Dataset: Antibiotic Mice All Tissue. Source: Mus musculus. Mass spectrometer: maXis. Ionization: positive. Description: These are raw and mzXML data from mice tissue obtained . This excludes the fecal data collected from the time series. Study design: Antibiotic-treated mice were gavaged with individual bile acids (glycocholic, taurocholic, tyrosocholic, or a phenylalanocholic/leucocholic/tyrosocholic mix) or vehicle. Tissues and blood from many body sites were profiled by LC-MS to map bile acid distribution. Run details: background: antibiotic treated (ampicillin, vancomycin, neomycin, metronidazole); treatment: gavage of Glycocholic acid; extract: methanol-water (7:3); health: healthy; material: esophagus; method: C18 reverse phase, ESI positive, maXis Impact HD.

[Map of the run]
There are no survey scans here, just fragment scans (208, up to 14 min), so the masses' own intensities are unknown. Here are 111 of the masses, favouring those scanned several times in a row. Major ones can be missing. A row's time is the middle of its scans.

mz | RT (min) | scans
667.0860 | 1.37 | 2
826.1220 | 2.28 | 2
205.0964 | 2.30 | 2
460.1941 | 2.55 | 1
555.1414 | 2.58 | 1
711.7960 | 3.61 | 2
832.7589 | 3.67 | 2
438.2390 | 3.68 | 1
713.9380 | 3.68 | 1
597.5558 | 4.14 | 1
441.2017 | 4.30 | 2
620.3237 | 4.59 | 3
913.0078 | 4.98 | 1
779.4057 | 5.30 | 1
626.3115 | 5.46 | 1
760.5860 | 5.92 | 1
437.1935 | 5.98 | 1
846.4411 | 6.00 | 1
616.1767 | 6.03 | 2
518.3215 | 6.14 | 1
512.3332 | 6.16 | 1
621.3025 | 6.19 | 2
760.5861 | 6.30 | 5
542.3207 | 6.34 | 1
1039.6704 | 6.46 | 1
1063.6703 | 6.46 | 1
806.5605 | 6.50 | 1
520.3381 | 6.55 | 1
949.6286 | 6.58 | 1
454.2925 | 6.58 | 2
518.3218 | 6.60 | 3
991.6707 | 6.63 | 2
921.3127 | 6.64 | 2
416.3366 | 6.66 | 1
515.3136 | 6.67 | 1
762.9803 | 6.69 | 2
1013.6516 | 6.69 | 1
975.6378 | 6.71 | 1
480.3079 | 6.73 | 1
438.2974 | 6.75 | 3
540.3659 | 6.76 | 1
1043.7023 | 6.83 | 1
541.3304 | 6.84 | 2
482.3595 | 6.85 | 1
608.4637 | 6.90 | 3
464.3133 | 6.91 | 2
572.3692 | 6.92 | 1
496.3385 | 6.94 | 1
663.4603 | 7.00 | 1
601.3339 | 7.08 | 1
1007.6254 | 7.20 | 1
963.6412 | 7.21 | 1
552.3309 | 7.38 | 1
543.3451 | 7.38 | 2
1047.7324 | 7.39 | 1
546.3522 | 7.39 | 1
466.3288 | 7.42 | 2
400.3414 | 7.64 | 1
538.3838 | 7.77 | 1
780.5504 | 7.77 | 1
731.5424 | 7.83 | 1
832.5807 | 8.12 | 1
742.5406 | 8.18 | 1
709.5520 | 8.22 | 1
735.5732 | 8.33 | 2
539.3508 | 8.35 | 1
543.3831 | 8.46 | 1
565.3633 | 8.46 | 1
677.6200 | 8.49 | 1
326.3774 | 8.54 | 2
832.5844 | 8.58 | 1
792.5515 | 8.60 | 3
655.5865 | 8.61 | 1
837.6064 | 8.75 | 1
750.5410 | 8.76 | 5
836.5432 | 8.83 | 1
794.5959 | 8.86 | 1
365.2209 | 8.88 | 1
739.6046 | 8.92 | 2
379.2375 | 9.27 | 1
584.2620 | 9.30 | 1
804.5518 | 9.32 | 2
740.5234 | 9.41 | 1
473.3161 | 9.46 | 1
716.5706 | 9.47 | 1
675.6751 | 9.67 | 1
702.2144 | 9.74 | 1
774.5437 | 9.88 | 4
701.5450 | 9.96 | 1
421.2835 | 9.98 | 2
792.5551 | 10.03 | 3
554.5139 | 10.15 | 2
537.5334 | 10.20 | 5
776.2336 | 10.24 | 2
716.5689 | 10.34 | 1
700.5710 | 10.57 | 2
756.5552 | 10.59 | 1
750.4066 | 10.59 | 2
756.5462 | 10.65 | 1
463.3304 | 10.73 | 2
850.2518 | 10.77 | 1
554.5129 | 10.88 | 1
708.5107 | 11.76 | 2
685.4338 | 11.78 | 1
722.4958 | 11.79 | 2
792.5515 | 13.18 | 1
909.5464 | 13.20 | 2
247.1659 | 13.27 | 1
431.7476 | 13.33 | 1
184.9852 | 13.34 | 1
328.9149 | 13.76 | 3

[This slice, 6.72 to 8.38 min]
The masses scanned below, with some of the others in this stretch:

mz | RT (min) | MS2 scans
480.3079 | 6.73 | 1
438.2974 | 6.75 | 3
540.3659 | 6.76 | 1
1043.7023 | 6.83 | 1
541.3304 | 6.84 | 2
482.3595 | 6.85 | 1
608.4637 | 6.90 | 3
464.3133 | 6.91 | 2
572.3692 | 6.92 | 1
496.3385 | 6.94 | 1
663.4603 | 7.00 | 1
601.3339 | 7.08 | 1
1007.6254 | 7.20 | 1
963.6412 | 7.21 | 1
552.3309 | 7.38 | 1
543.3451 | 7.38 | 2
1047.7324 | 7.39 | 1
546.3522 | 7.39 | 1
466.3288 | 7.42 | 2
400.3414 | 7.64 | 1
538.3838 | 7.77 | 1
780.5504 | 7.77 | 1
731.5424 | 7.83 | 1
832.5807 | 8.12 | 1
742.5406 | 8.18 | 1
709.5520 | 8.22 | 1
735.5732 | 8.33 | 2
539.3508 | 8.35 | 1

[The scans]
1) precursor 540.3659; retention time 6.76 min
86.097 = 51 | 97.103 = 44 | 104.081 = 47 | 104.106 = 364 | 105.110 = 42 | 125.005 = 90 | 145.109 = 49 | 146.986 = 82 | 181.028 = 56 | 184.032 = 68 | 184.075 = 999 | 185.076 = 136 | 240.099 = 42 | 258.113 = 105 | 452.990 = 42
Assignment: A weak lead: LPC 18:0;O, C26H54NO8P, [M+H]+. A better scan would help confirm this.
Fragment ions:
- 240.099 C8H19NO5P+
- 104.106 C5H14NO+
- 86.097 C5H12N+

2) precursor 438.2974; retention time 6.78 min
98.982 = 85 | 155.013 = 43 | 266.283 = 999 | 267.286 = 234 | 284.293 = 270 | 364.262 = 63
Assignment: Level 3: C21H44NO6P | [M+H]+ | LPE O-16:1 or isomer. Double-bond position and branching are not determined.
Fragment ions:
- 364.262 C18H39NO4P+
- 284.293 C18H38NO+
- 266.283 C18H36N+

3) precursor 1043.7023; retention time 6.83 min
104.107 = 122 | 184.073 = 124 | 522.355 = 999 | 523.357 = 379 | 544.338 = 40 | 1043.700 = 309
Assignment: The ion is C52H105N2O14P2+. Some main peaks are unassigned, so the spectrum may be mixed.

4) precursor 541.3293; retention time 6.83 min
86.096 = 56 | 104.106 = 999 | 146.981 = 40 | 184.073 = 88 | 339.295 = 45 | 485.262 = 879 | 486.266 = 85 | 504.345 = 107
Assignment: Fragments with one fitting formula: 104.106 C5H14NO+, 86.096 C5H12N+. Formula: undetermined. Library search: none.

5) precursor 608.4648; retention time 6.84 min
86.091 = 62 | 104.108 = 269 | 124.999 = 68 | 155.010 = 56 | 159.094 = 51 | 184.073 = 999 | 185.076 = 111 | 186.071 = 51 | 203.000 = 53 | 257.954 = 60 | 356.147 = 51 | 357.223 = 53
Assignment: [M+H]+ of LPC 24:0, C32H66NO7P (rule-based lipid annotation).
Fragment ions:
- 155.010 C3H8O5P+
- 124.999 C2H6O4P+
- 104.108 C5H14NO+

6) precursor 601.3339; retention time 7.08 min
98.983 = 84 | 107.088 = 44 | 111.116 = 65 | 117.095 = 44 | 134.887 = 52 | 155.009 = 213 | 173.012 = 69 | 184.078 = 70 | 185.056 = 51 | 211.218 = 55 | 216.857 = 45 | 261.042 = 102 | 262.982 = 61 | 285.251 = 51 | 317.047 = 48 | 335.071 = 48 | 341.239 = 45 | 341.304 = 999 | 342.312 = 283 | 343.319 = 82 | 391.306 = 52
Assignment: Probably LPI 18:0, C27H53O12P, as [M+H]+.
Fragment ions:
- 391.306 C21H43O6+
- 343.319 C21H43O3+
- 341.304 C21H41O3+
- 335.071 C9H20O11P+
- 185.056 C5H14O5P+
- 155.009 C3H8O5P+
- 111.116 C8H15+
- 98.983 H4O4P+

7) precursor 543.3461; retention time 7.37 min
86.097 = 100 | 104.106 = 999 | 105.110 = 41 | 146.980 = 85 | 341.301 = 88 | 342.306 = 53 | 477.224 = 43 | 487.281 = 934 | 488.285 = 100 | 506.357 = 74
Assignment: Mass differences fit C4H8 to 487.281. Fragments with one fitting formula: 104.106 C5H14NO+, 86.097 C5H12N+. Formula: undetermined. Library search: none.

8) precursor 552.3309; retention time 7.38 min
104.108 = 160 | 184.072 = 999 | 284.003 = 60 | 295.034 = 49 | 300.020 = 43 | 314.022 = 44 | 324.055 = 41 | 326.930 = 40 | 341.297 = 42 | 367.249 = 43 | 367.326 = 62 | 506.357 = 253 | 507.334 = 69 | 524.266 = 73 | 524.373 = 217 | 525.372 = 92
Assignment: C26H51NO9P+; most likely C26H50NO9P as [M+H]+. No structure assigned. A better scan would help confirm this.

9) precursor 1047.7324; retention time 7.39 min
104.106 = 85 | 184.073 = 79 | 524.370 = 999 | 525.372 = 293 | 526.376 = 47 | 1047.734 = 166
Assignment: The ion is C52H109N2O14P2+. Some main peaks are unassigned, so the spectrum may be mixed.

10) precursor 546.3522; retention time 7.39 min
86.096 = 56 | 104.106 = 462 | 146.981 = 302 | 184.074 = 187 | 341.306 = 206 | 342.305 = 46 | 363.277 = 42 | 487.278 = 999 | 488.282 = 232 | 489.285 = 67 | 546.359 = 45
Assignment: Level 3: C26H54NO7P | [M+Na]+ | LPC 18:0 or isomer. The spectrum gives chain length, not branching or attachment site.
Fragment ions:
- 487.278 C23H45NaO7P+
- 341.306 C21H41O3+
- 146.981 C2H5NaO4P+
- 104.106 C5H14NO+

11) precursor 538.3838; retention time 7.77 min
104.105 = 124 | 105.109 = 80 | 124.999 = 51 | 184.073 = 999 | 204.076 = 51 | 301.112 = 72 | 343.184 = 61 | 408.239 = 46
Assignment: Probably LPC 19:0, C27H56NO7P, as [M+H]+. A better scan would help confirm this.
Fragment ions:
- 124.999 C2H6O4P+

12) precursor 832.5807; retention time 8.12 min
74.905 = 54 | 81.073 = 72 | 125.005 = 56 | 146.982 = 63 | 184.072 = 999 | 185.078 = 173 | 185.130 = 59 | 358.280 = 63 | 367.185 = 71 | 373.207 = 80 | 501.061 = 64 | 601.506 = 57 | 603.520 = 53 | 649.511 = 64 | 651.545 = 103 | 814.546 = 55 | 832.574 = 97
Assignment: Probably PC 40:7, C48H82NO8P, as [M+H]+. A better scan would help confirm this.
Fragment ions:
- 832.574 C48H83NO8P+ (precursor)
- 367.185 C16H32O7P+

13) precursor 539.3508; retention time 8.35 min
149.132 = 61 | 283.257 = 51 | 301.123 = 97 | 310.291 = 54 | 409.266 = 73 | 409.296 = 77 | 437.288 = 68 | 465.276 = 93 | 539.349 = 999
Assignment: Tentative composition C27H52N2NaO5S+. This ion alone may not settle the call.
Fragment ions:
- 539.349 C27H52N2NaO5S+ (precursor)
- 465.276 C23H42N2NaO4S+
- 301.123 C13H21N2O4S+
- 149.132 C11H17+

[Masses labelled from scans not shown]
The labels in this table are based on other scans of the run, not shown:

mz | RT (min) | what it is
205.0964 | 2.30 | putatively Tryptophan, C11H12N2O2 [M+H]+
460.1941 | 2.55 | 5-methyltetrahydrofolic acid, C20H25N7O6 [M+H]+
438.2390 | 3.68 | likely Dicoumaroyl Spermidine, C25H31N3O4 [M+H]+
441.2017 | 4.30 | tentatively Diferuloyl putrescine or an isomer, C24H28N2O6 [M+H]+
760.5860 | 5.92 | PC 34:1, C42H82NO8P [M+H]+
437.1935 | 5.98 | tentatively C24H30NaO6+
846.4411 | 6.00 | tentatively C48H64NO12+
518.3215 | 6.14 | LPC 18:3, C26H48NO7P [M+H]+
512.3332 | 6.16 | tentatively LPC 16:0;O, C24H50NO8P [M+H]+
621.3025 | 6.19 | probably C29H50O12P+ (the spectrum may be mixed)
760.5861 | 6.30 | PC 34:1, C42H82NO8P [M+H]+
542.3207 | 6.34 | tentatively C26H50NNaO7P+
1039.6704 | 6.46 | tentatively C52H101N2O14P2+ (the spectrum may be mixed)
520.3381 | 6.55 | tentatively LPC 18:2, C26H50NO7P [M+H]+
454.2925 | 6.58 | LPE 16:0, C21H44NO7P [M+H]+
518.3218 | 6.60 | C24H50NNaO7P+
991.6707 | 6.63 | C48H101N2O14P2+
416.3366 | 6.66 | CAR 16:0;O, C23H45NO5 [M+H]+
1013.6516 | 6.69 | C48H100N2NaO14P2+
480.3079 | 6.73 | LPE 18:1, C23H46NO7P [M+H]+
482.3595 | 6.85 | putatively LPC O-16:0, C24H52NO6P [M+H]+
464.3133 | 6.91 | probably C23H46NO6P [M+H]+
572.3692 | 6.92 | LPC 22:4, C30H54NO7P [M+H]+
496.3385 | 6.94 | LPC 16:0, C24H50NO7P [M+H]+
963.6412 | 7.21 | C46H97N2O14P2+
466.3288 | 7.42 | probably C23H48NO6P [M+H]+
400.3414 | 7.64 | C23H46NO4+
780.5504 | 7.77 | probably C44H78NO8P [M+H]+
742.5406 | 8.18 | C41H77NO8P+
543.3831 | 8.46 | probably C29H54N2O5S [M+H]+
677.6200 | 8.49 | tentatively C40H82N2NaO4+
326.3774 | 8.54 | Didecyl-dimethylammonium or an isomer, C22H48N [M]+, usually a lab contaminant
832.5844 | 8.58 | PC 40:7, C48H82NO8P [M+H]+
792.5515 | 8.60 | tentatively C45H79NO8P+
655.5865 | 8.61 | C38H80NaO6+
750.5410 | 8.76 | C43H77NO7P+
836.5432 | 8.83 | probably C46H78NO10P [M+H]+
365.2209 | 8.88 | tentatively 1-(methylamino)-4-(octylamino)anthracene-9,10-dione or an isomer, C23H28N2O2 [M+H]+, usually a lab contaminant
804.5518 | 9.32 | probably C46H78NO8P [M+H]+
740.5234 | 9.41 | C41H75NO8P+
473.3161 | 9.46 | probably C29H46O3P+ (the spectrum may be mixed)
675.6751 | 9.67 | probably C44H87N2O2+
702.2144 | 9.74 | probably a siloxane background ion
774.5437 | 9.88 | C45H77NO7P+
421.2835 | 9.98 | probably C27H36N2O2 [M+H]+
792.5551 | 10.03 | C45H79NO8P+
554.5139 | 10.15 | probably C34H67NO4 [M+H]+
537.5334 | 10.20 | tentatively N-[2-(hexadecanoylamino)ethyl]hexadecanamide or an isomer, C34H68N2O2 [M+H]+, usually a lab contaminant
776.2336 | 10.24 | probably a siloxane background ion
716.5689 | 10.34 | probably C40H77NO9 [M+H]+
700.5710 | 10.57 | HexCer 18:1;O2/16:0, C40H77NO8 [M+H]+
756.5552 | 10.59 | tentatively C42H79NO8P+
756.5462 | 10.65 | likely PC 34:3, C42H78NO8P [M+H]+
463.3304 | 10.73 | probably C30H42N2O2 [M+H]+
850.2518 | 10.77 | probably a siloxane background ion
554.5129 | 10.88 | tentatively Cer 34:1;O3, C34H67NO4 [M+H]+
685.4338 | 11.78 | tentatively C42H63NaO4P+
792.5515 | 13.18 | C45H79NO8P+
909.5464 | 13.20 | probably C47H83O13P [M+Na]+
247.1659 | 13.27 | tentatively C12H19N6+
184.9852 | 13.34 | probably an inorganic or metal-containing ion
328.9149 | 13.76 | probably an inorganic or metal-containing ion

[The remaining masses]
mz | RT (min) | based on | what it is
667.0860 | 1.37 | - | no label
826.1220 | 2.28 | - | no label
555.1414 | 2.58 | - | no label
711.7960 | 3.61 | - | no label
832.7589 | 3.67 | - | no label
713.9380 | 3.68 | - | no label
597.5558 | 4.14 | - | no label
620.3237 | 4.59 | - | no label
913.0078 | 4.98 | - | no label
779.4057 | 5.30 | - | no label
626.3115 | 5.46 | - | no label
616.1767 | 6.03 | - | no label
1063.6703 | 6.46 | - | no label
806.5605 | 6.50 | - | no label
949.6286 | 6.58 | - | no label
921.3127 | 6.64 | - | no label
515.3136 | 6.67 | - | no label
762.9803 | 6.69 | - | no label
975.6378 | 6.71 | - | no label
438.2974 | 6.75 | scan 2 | tentatively LPE O-16:1 or an isomer, C21H44NO6P [M+H]+
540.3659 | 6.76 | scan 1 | tentatively LPC 18:0;O, C26H54NO8P [M+H]+
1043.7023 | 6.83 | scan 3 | probably C52H105N2O14P2+ (the spectrum may be mixed)
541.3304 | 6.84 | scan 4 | no label
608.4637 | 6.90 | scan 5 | LPC 24:0, C32H66NO7P [M+H]+
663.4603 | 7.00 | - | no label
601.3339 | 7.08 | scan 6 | likely LPI 18:0, C27H53O12P [M+H]+
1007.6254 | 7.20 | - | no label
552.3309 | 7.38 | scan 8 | probably C26H50NO9P [M+H]+
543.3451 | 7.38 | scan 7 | no label
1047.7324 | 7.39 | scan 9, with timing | probably [2M+H]+ of the molecule that gives 546.3522 (tentatively LPC 18:0 or an isomer)
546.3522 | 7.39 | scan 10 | tentatively LPC 18:0 or an isomer, C26H54NO7P [M+Na]+
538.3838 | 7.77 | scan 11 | likely LPC 19:0, C27H56NO7P [M+H]+
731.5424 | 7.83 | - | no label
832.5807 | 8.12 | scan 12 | likely PC 40:7, C48H82NO8P [M+H]+
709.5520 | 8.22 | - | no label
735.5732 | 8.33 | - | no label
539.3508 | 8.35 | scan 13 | tentatively C27H52N2NaO5S+
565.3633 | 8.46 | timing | probably [M+Na]+ of the molecule that gives 543.3831 (C29H54N2O5S)
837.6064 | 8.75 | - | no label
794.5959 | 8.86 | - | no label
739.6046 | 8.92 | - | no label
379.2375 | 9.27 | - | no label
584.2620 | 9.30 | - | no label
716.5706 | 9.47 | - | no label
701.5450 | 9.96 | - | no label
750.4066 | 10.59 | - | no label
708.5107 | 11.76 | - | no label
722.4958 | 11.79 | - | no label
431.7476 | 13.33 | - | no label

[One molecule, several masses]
- At 7.39 min, 2 masses probably come from one molecule, tentatively LPC 18:0 or an isomer (C26H54NO7P): 546.3522 [M+Na]+ and 1047.7324 [2M+H]+.
- At 8.46 min, 2 masses probably come from one molecule, C29H54N2O5S: 543.3831 [M+H]+ and 565.3633 [M+Na]+.